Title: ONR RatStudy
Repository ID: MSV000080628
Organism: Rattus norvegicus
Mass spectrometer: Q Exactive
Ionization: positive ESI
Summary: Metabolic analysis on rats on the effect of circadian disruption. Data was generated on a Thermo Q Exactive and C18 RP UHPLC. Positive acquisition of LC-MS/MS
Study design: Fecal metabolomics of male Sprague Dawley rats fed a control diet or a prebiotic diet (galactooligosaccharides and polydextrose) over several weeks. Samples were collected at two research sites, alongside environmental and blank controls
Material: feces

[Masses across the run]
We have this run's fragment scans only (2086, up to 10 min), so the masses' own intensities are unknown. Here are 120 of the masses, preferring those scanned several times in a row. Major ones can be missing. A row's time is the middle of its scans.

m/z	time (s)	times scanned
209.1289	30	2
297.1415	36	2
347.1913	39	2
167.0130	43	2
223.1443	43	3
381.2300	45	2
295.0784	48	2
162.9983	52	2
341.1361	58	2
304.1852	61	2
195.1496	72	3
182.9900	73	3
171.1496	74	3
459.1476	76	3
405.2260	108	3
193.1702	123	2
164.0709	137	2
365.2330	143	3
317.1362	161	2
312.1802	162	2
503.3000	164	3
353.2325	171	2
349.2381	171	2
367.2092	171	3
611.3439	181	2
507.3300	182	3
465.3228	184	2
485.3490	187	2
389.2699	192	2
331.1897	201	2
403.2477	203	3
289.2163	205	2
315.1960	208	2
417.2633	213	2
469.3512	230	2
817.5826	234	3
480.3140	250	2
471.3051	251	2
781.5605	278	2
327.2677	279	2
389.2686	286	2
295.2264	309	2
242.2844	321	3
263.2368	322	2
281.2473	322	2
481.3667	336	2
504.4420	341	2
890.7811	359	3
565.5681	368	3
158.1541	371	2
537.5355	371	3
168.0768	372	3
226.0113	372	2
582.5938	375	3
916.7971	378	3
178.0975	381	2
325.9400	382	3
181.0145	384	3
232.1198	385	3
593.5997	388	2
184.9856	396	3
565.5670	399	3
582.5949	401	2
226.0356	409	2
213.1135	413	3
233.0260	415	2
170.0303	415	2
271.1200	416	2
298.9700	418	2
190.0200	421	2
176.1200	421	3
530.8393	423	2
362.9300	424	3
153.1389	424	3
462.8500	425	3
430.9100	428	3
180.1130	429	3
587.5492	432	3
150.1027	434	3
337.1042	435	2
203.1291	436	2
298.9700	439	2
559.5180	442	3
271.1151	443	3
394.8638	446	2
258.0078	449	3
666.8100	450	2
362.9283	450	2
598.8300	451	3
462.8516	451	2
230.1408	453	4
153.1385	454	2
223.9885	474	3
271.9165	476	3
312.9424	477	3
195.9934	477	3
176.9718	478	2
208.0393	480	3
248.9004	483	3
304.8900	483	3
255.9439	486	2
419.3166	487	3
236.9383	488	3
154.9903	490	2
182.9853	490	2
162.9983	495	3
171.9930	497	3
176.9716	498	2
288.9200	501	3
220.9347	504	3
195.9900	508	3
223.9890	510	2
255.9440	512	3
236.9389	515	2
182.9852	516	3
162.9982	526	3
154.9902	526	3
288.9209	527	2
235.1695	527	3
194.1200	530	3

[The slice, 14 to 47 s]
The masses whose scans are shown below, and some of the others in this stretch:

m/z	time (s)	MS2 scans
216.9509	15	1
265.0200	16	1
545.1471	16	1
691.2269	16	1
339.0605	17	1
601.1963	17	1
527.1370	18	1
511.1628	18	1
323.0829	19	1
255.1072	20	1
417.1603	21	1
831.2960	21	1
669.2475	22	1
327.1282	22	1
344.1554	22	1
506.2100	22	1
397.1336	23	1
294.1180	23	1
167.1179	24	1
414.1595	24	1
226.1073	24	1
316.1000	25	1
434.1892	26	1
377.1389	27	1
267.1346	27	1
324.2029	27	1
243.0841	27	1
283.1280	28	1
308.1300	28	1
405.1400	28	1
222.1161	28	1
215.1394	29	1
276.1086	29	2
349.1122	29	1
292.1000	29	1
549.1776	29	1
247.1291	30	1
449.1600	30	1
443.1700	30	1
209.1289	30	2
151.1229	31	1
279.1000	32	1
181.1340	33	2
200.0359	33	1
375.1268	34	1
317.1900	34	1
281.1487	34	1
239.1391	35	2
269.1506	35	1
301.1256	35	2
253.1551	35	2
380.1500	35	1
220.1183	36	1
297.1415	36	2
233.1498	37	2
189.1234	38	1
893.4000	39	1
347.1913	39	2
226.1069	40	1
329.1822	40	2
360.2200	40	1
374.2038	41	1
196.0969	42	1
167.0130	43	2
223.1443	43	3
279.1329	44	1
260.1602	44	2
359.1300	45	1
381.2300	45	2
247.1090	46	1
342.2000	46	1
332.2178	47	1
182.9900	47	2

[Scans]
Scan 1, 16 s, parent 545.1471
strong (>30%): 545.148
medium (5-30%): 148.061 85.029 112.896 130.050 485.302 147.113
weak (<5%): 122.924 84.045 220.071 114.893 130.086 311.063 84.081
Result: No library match. Formula: undetermined. Fragments with one fitting formula: 147.113 C6H15N2O2+, 130.050 C5H8NO3+, 85.029 C4H5O2+, 84.081 C5H10N+, 84.045 C4H6NO+. Commonly read as 84.081 (lysine or pipecolate immonium), 84.045 (glutamate or glutamine fragment), though other structures fit.

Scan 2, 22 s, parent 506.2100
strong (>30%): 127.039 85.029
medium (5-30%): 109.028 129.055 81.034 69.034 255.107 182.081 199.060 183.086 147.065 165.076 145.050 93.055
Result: Best ion formula, uncertain: C18H36NO15+. Estimated probability 0.78.
Peak formulas, by exact mass: 69.034 = C4H5O+; 81.034 = C5H5O+; 85.029 = C4H5O2+; 93.055 = C3H9O3+; 109.028 = C6H5O2+; 127.039 = C6H7O3+; 129.055 = C6H9O3+; 145.050 = C6H9O4+; 147.065 = C6H11O4+; 165.076 = C6H13O5+; 182.081 = C9H12NO3+; 183.086 = C6H15O6+; 199.060 = C9H11O5+; 255.107 = C9H19O8+

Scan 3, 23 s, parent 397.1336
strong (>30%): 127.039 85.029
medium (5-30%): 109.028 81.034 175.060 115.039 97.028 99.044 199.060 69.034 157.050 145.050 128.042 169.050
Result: Likely formula C15H24O12 ([M+H]+, ion C15H25O12+). Estimated probability 0.71.
Peak formulas, by exact mass: 69.034 = C4H5O+; 81.034 = C5H5O+; 85.029 = C4H5O2+; 97.028 = C5H5O2+; 99.044 = C5H7O2+; 109.028 = C6H5O2+; 115.039 = C5H7O3+; 127.039 = C6H7O3+; 145.050 = C6H9O4+; 157.050 = C7H9O4+; 169.050 = C8H9O4+; 175.060 = C7H11O5+; 199.060 = C9H11O5+

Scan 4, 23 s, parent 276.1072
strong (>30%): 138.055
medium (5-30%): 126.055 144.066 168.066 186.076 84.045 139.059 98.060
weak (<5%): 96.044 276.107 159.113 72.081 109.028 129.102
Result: Likely N-Acetylmuramic Acid, CC(=O)NC1C(O)OC(CO)C(O)C1OC(C)C(=O)O (C11H19NO8, [M+H-H2O]+). Estimated probability 0.77.
Ranked candidates: N-Acetylmuramic Acid, CC(=O)NC1C(O)OC(CO)C(O)C1OC(C)C(=O)O as [M+H-H2O]+: 77%; CC(O)=NC1C2OCC(O2)C(O)C1OC(C)C(=O)O as [M+H]+: 13%; something else: 10%
Peak formulas, by exact mass: 84.045 = C4H6NO+; 96.044 = C5H6NO+; 98.060 = C5H8NO+; 126.055 = C6H8NO2+; 138.055 = C7H8NO2+; 144.066 = C6H10NO3+; 168.066 = C8H10NO3+; 186.076 = C8H12NO4+; 276.107 = C11H18NO7+ (precursor)

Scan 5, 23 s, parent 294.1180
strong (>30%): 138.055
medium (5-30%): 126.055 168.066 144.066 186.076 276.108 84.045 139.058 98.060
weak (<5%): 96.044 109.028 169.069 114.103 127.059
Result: Neutral formula C11H19NO8 ([M+H]+); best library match N-Acetylmuramic Acid, SMILES CC(=O)NC1C(O)OC(CO)C(O)C1OC(C)C(=O)O.
Peak formulas, by exact mass: 84.045 = C4H6NO+; 96.044 = C5H6NO+; 98.060 = C5H8NO+; 109.028 = C6H5O2+; 126.055 = C6H8NO2+; 138.055 = C7H8NO2+; 144.066 = C6H10NO3+; 168.066 = C8H10NO3+; 186.076 = C8H12NO4+; 276.108 = C11H18NO7+

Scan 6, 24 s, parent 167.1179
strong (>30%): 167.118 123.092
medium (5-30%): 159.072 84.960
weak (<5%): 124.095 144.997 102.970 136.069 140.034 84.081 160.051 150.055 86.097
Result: Best ion formula, uncertain: C9H15N2O+. Estimated probability 0.82.
Peak formulas, by exact mass: 123.092 = C7H11N2+; 167.118 = C9H15N2O+ (precursor)

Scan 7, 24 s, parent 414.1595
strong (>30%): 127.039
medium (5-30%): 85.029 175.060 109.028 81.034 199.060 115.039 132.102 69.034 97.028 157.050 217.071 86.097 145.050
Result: Appears at about the same time as scan 3, and the two masses fit one molecule, C15H24O12, as [M+H]+ there and [M+NH4]+ here. That would make the ion C15H28NO12+.
Peak formulas, by exact mass: 69.034 = C4H5O+; 81.034 = C5H5O+; 85.029 = C4H5O2+; 97.028 = C5H5O2+; 109.028 = C6H5O2+; 115.039 = C5H7O3+; 127.039 = C6H7O3+; 145.050 = C6H9O4+; 157.050 = C7H9O4+; 175.060 = C7H11O5+; 199.060 = C9H11O5+; 217.071 = C9H13O6+

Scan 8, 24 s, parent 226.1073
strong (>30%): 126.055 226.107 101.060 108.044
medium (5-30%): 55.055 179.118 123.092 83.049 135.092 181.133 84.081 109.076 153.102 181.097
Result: Likely formula C11H15NO4 ([M+H]+, ion C11H16NO4+). Estimated probability 0.80.
Ranked candidates for C11H15NO4 [M+H]+: 5-(3-hydroxy-2-methyl-4-oxo-1-pyridinyl)pentanoic acid, Cc1c(O)c(=O)ccn1CCCCC(=O)O: 24%; something else: 76%
Peak formulas, by exact mass: 55.055 = C4H7+; 83.049 = C5H7O+; 84.081 = C5H10N+; 101.060 = C5H9O2+; 108.044 = C6H6NO+; 126.055 = C6H8NO2+; 226.107 = C11H16NO4+ (precursor)

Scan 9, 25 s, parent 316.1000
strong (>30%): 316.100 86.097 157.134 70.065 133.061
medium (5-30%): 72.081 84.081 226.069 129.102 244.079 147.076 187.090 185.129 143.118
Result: Appears at about the same time as scan 5, and the two masses fit one molecule, C11H19NO8, as [M+H]+ there and [M+Na]+ here. [M+Na]+ of C11H19NO8; best candidate, uncertain: N-Acetylmuramic Acid, CC(=O)NC1C(O)OC(CO)C(O)C1OC(C)C(=O)O. Estimated probability 0.57. Likely class: Organooxygen compounds. Another ion of the same compound would help confirm this.
Peak formulas, by exact mass: 70.065 = C4H8N+; 72.081 = C4H10N+; 84.081 = C5H10N+; 86.097 = C5H12N+; 226.069 = C8H13NNaO5+; 244.079 = C8H15NNaO6+; 316.100 = C11H19NNaO8+ (precursor)

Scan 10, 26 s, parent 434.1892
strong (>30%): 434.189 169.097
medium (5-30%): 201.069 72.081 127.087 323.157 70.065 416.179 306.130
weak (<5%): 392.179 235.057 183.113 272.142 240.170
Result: Likely formula C17H31N5O4S2 ([M+H]+, ion C17H32N5O4S2+). Estimated probability 0.87. Likely class: Carboxylic acids and derivatives.
Peak formulas, by exact mass: 70.065 = C4H8N+; 72.081 = C4H10N+; 127.087 = C6H11N2O+; 169.097 = C8H13N2O2+; 183.113 = C9H15N2O2+; 240.170 = C12H22N3O2+; 272.142 = C12H22N3O2S+; 306.130 = C12H24N3O2S2+; 323.157 = C12H27N4O2S2+; 392.179 = C15H30N5O3S2+; 416.179 = C17H30N5O3S2+; 434.189 = C17H32N5O4S2+ (precursor)

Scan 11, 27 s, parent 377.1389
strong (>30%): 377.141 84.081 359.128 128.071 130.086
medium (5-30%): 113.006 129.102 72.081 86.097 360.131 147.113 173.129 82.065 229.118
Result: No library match. Candidate ion formulas, none certain: C15H25N2O7S+ 0.25. Mass differences fit H2O to 359.128. Fragments with one fitting formula: 86.097 C5H12N+, 84.081 C5H10N+, 82.065 C5H8N+, 72.081 C4H10N+. Commonly read as 86.097 (leucine or isoleucine immonium), 84.081 (lysine or pipecolate immonium), though other structures fit.

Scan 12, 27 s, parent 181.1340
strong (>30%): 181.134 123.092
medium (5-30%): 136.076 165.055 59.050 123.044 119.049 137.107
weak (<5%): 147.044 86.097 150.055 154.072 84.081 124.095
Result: Best ion formula, uncertain: C10H17N2O+. A better scan would help confirm this. Estimated probability 0.71.
Peak formulas, by exact mass: 59.050 = C3H7O+; 84.081 = C5H10N+; 86.097 = C5H12N+; 123.092 = C7H11N2+; 136.076 = C8H10NO+; 137.107 = C8H13N2+; 181.134 = C10H17N2O+ (precursor)

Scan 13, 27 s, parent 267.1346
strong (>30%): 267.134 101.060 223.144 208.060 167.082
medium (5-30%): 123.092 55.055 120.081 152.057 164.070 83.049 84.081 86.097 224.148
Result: Best ion formula, uncertain: C13H19N2O4+. Another ion of the same compound would help confirm this. Estimated probability 0.83.
Peak formulas, by exact mass: 55.055 = C4H7+; 83.049 = C5H7O+; 84.081 = C5H10N+; 86.097 = C5H12N+; 101.060 = C5H9O2+; 120.081 = C8H10N+; 123.092 = C7H11N2+; 164.070 = C9H10NO2+; 167.082 = C8H11N2O2+; 208.060 = C10H10NO4+; 223.144 = C12H19N2O2+; 267.134 = C13H19N2O4+ (precursor)

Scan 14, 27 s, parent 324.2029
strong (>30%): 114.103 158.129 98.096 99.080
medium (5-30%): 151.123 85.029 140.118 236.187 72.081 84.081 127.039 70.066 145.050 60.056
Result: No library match. Candidate ion formulas, none certain: C15H26N5O3+ 0.27. Fragments with one fitting formula: 151.123 C9H15N2+, 98.096 C6H12N+, 85.029 C4H5O2+, 84.081 C5H10N+, 72.081 C4H10N+, 70.066 C4H8N+.

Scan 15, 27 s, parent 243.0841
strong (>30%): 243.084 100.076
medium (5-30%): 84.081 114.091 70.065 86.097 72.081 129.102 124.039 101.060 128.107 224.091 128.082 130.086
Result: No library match. Formula: undetermined. Fragments with one fitting formula: 84.081 C5H10N+, 72.081 C4H10N+, 70.065 C4H8N+. Commonly read as 84.081 (lysine or pipecolate immonium), 70.065 (proline immonium), though other structures fit.

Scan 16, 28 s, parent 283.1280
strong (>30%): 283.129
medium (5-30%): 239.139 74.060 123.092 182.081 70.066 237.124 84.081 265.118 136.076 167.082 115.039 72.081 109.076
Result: [M+H]+ of C13H18N2O5; probably Thr-Tyr, CC(O)C(N)C(=O)NC(Cc1ccc(O)cc1)C(=O)O or a near isomer. Estimated probability 0.72. Likely class: Carboxylic acids and derivatives.
Peak formulas, by exact mass: 70.066 = C4H8N+; 72.081 = C4H10N+; 74.060 = C3H8NO+; 84.081 = C5H10N+; 109.076 = C6H9N2+; 115.039 = C5H7O3+; 123.092 = C7H11N2+; 136.076 = C8H10NO+; 167.082 = C8H11N2O2+; 182.081 = C9H12NO3+; 237.124 = C12H17N2O3+; 239.139 = C12H19N2O3+; 265.118 = C13H17N2O4+; 283.129 = C13H19N2O5+ (precursor)

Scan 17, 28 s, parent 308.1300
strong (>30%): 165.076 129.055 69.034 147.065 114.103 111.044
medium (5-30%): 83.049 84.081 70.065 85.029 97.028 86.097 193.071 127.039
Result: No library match. Formula: undetermined. Fragments with one fitting formula: 86.097 C5H12N+, 85.029 C4H5O2+, 84.081 C5H10N+, 70.065 C4H8N+, 69.034 C4H5O+. Commonly read as 86.097 (leucine or isoleucine immonium), 84.081 (lysine or pipecolate immonium), 70.065 (proline immonium), though other structures fit.

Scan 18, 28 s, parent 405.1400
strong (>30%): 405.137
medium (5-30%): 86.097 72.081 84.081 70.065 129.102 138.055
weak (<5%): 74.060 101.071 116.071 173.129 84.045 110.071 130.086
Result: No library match. Candidate ion formulas, none certain: C18H21N4O7+ 0.19. Fragments with one fitting formula: 116.071 C5H10NO2+, 101.071 C4H9N2O+, 86.097 C5H12N+, 84.081 C5H10N+, 84.045 C4H6NO+, 74.060 C3H8NO+, 72.081 C4H10N+, 70.065 C4H8N+. Commonly read as 86.097 (leucine or isoleucine immonium), 84.081 (lysine or pipecolate immonium), 70.065 (proline immonium), though other structures fit.

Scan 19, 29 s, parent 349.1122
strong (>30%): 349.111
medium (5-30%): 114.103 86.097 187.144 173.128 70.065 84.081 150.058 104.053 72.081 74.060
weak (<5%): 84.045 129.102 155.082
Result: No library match. Formula: undetermined. Fragments with one fitting formula: 86.097 C5H12N+, 84.081 C5H10N+, 84.045 C4H6NO+, 74.060 C3H8NO+, 72.081 C4H10N+, 70.065 C4H8N+. Commonly read as 86.097 (leucine or isoleucine immonium), 84.081 (lysine or pipecolate immonium), 84.045 (glutamate or glutamine fragment), though other structures fit.

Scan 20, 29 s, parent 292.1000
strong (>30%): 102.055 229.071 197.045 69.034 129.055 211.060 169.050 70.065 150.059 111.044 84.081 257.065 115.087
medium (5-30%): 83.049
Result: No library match. Formula: undetermined. Fragments with one fitting formula: 115.087 C5H11N2O+, 102.055 C4H8NO2+, 84.081 C5H10N+, 83.049 C5H7O+, 70.065 C4H8N+, 69.034 C4H5O+. Commonly read as 84.081 (lysine or pipecolate immonium), 70.065 (proline immonium), though other structures fit.

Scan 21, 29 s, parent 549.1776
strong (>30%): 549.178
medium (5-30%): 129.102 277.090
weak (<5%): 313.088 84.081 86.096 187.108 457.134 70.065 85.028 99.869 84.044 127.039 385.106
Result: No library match. Formula: undetermined. Fragments with one fitting formula: 127.039 C6H7O3+, 86.096 C5H12N+, 85.028 C4H5O2+, 84.081 C5H10N+, 84.044 C4H6NO+, 70.065 C4H8N+. Commonly read as 84.081 (lysine or pipecolate immonium), though other structures fit.

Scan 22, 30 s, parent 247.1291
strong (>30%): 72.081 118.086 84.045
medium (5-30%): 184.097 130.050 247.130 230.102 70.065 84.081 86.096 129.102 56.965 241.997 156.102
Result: [M+H]+ of C10H18N2O5; best candidate, uncertain: gamma-glutamylvaline, CC(C)C(NC(=O)CCC(N)C(=O)O)C(=O)O. Estimated probability 0.68.
Ranked candidates for C10H18N2O5 [M+H]+: gamma-glutamylvaline, CC(C)C(NC(=O)CCC(N)C(=O)O)C(=O)O: 68%; 2-amino-5-[[(1S)-1-carboxybutyl]amino]-5-oxopentanoic acid, CCCC(NC(=O)CCC(N)C(=O)O)C(=O)O: 4%; something else: 28%
Peak formulas, by exact mass: 70.065 = C4H8N+; 72.081 = C4H10N+; 84.045 = C4H6NO+; 84.081 = C5H10N+; 86.096 = C5H12N+; 118.086 = C5H12NO2+; 129.102 = C6H13N2O+; 130.050 = C5H8NO3+; 156.102 = C8H14NO2+; 184.097 = C9H14NO3+; 230.102 = C10H16NO5+; 247.130 = C10H19N2O5+ (precursor)

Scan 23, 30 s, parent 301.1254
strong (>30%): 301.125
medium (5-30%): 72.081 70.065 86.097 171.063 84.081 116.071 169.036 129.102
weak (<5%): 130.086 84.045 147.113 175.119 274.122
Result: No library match. Candidate ion formulas, none certain: C10H17N6O5+ 0.13. Fragments with one fitting formula: 147.113 C6H15N2O2+, 116.071 C5H10NO2+, 86.097 C5H12N+, 84.081 C5H10N+, 84.045 C4H6NO+, 72.081 C4H10N+, 70.065 C4H8N+. Commonly read as 86.097 (leucine or isoleucine immonium), 84.081 (lysine or pipecolate immonium), 84.045 (glutamate or glutamine fragment), though other structures fit.

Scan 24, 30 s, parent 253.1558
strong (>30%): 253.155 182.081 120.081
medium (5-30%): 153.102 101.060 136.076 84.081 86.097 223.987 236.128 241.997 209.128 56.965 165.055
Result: [M+H]+ of C13H20N2O3; best candidate, uncertain: NCCCCNC(Cc1ccc(O)cc1)C(=O)O. Estimated probability 0.67.
Ranked candidates for C13H20N2O3 [M+H]+: NCCCCNC(Cc1ccc(O)cc1)C(=O)O: 67%; something else: 33%
Peak formulas, by exact mass: 84.081 = C5H10N+; 86.097 = C5H12N+; 101.060 = C5H9O2+; 120.081 = C8H10N+; 136.076 = C8H10NO+; 153.102 = C8H13N2O+; 165.055 = C9H9O3+; 182.081 = C9H12NO3+; 209.128 = C11H17N2O2+; 236.128 = C13H18NO3+; 253.155 = C13H21N2O3+ (precursor)

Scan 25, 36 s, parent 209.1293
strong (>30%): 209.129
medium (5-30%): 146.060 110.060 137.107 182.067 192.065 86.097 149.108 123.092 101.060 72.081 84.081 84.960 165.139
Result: Best ion formula, uncertain: C11H17N2O2+. Estimated probability 0.78.
Peak formulas, by exact mass: 72.081 = C4H10N+; 84.081 = C5H10N+; 86.097 = C5H12N+; 101.060 = C5H9O2+; 110.060 = C6H8NO+; 123.092 = C7H11N2+; 137.107 = C8H13N2+; 146.060 = C9H8NO+; 149.108 = C9H13N2+; 165.139 = C10H17N2+; 209.129 = C11H17N2O2+ (precursor)

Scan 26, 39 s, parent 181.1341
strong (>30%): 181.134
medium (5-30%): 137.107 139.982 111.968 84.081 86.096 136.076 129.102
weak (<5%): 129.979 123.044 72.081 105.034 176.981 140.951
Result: Best ion formula, uncertain: C10H17N2O+. A better scan would help confirm this.

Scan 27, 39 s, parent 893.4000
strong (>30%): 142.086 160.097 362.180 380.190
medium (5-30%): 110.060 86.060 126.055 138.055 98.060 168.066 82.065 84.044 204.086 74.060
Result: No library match. Formula: undetermined. Fragments with one fitting formula: 168.066 C8H10NO3+, 86.060 C4H8NO+, 84.044 C4H6NO+, 82.065 C5H8N+, 74.060 C3H8NO+.

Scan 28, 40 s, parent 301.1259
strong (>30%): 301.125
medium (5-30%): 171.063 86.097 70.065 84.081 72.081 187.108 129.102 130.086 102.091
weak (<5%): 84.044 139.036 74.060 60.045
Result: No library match. Formula: undetermined. Fragments with one fitting formula: 86.097 C5H12N+, 84.081 C5H10N+, 84.044 C4H6NO+, 74.060 C3H8NO+, 72.081 C4H10N+, 70.065 C4H8N+, 60.045 C2H6NO+. Commonly read as 86.097 (leucine or isoleucine immonium), 84.081 (lysine or pipecolate immonium), 84.044 (glutamate or glutamine fragment), though other structures fit.

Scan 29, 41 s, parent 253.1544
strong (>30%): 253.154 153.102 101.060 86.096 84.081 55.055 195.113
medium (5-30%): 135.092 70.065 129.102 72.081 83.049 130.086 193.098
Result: Likely formula C13H20N2O3 ([M+H]+, ion C13H21N2O3+). Estimated probability 0.72.
Peak formulas, by exact mass: 55.055 = C4H7+; 70.065 = C4H8N+; 72.081 = C4H10N+; 83.049 = C5H7O+; 84.081 = C5H10N+; 86.096 = C5H12N+; 101.060 = C5H9O2+; 129.102 = C6H13N2O+; 130.086 = C6H12NO2+; 135.092 = C8H11N2+; 153.102 = C8H13N2O+; 193.098 = C10H13N2O2+; 195.113 = C10H15N2O2+; 253.154 = C13H21N2O3+ (precursor)

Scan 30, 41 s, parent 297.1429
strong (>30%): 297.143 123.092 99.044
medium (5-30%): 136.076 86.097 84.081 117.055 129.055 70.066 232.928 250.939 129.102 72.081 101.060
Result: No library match. Candidate ion formulas, none certain: C14H21N2O5+ 0.08. Fragments with one fitting formula: 123.092 C7H11N2+, 117.055 C5H9O3+, 86.097 C5H12N+, 84.081 C5H10N+, 72.081 C4H10N+, 70.066 C4H8N+. Commonly read as 86.097 (leucine or isoleucine immonium), 84.081 (lysine or pipecolate immonium), 70.066 (proline immonium), though other structures fit.

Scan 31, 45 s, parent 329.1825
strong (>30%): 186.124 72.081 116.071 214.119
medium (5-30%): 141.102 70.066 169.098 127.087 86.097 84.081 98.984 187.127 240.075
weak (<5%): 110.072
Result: Tentatively Asn-Val-Pro, CC(C)C(NC(=O)C(N)CC(N)=O)C(=O)N1CCCC1C(=O)O or a related isomer (C14H24N4O5, [M+H]+). Estimated probability 0.60. Likely class: Carboxylic acids and derivatives.
Peak formulas, by exact mass: 70.066 = C4H8N+; 72.081 = C4H10N+; 84.081 = C5H10N+; 86.097 = C5H12N+; 116.071 = C5H10NO2+; 127.087 = C6H11N2O+; 141.102 = C7H13N2O+; 169.098 = C8H13N2O2+; 186.124 = C8H16N3O2+; 214.119 = C9H16N3O3+

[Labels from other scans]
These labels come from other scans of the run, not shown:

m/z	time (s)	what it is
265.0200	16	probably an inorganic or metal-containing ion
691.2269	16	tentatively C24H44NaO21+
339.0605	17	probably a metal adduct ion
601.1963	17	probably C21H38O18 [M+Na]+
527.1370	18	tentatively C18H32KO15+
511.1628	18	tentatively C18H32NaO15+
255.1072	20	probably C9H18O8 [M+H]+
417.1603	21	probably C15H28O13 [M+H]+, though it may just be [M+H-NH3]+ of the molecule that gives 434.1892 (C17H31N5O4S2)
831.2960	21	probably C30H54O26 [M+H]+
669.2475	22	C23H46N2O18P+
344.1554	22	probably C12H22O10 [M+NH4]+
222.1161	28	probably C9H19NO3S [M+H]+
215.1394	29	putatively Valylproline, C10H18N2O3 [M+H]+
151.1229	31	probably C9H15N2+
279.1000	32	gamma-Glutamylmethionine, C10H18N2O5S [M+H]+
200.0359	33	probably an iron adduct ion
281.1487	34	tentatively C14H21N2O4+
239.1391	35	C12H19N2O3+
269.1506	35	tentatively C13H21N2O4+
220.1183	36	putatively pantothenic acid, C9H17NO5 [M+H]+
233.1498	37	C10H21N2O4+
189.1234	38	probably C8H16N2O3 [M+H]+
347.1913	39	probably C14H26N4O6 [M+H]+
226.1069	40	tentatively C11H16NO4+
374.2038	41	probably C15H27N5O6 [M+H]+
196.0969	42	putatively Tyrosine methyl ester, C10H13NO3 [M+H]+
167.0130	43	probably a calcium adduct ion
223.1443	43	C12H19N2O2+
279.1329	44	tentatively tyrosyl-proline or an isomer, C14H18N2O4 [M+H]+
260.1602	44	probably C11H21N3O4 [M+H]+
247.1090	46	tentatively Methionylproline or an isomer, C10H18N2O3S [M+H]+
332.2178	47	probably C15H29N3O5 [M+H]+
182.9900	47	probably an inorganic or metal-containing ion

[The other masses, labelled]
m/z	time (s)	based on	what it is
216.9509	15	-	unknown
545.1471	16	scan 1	unknown
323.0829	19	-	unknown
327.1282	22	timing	probably [M+H]+ of the molecule that gives 344.1554 (C12H22O10)
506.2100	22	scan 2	tentatively C18H36NO15+
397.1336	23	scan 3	probably C15H24O12 [M+H]+
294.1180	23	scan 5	putatively N-Acetylmuramic Acid, C11H19NO8 [M+H]+
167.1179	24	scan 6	tentatively C9H15N2O+
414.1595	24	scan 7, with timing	probably [M+NH4]+ of the molecule that gives 397.1336 (C15H24O12)
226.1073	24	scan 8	probably C11H15NO4 [M+H]+
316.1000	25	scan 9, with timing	probably [M+Na]+ of the molecule that gives 294.1180 (putatively N-Acetylmuramic Acid)
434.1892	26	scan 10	probably C17H31N5O4S2 [M+H]+
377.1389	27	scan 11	unknown
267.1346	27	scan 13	tentatively C13H19N2O4+
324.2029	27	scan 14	unknown
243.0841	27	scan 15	unknown
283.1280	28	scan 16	likely Thr-Tyr or an isomer, C13H18N2O5 [M+H]+
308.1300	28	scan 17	unknown
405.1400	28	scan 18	unknown
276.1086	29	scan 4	likely N-Acetylmuramic Acid, C11H19NO8 [M+H-H2O]+
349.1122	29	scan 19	unknown
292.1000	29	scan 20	unknown
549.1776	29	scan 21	unknown
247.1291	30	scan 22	tentatively gamma-glutamylvaline, C10H18N2O5 [M+H]+
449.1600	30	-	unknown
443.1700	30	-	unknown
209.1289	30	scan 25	tentatively C11H17N2O2+
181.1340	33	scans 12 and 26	tentatively C10H17N2O+
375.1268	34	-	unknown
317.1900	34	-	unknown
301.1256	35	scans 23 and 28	unknown
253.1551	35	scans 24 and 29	tentatively NCCCCNC(Cc1ccc(O)cc1)C(=O)O, C13H20N2O3 [M+H]+
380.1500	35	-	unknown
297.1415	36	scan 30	unknown
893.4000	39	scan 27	unknown
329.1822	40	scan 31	tentatively Asn-Val-Pro or an isomer, C14H24N4O5 [M+H]+
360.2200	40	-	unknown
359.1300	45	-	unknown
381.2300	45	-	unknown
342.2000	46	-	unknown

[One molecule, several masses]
- At 22 s, 2 masses probably come from one molecule, C12H22O10: 344.1554 [M+NH4]+ and 327.1282 [M+H]+.
- At 23 s, 2 masses probably come from one molecule, C15H24O12: 397.1336 [M+H]+ and 414.1595 [M+NH4]+.
- At 23 s, 2 masses probably come from one molecule, putatively N-Acetylmuramic Acid (C11H19NO8): 294.1180 [M+H]+ and 316.1000 [M+Na]+.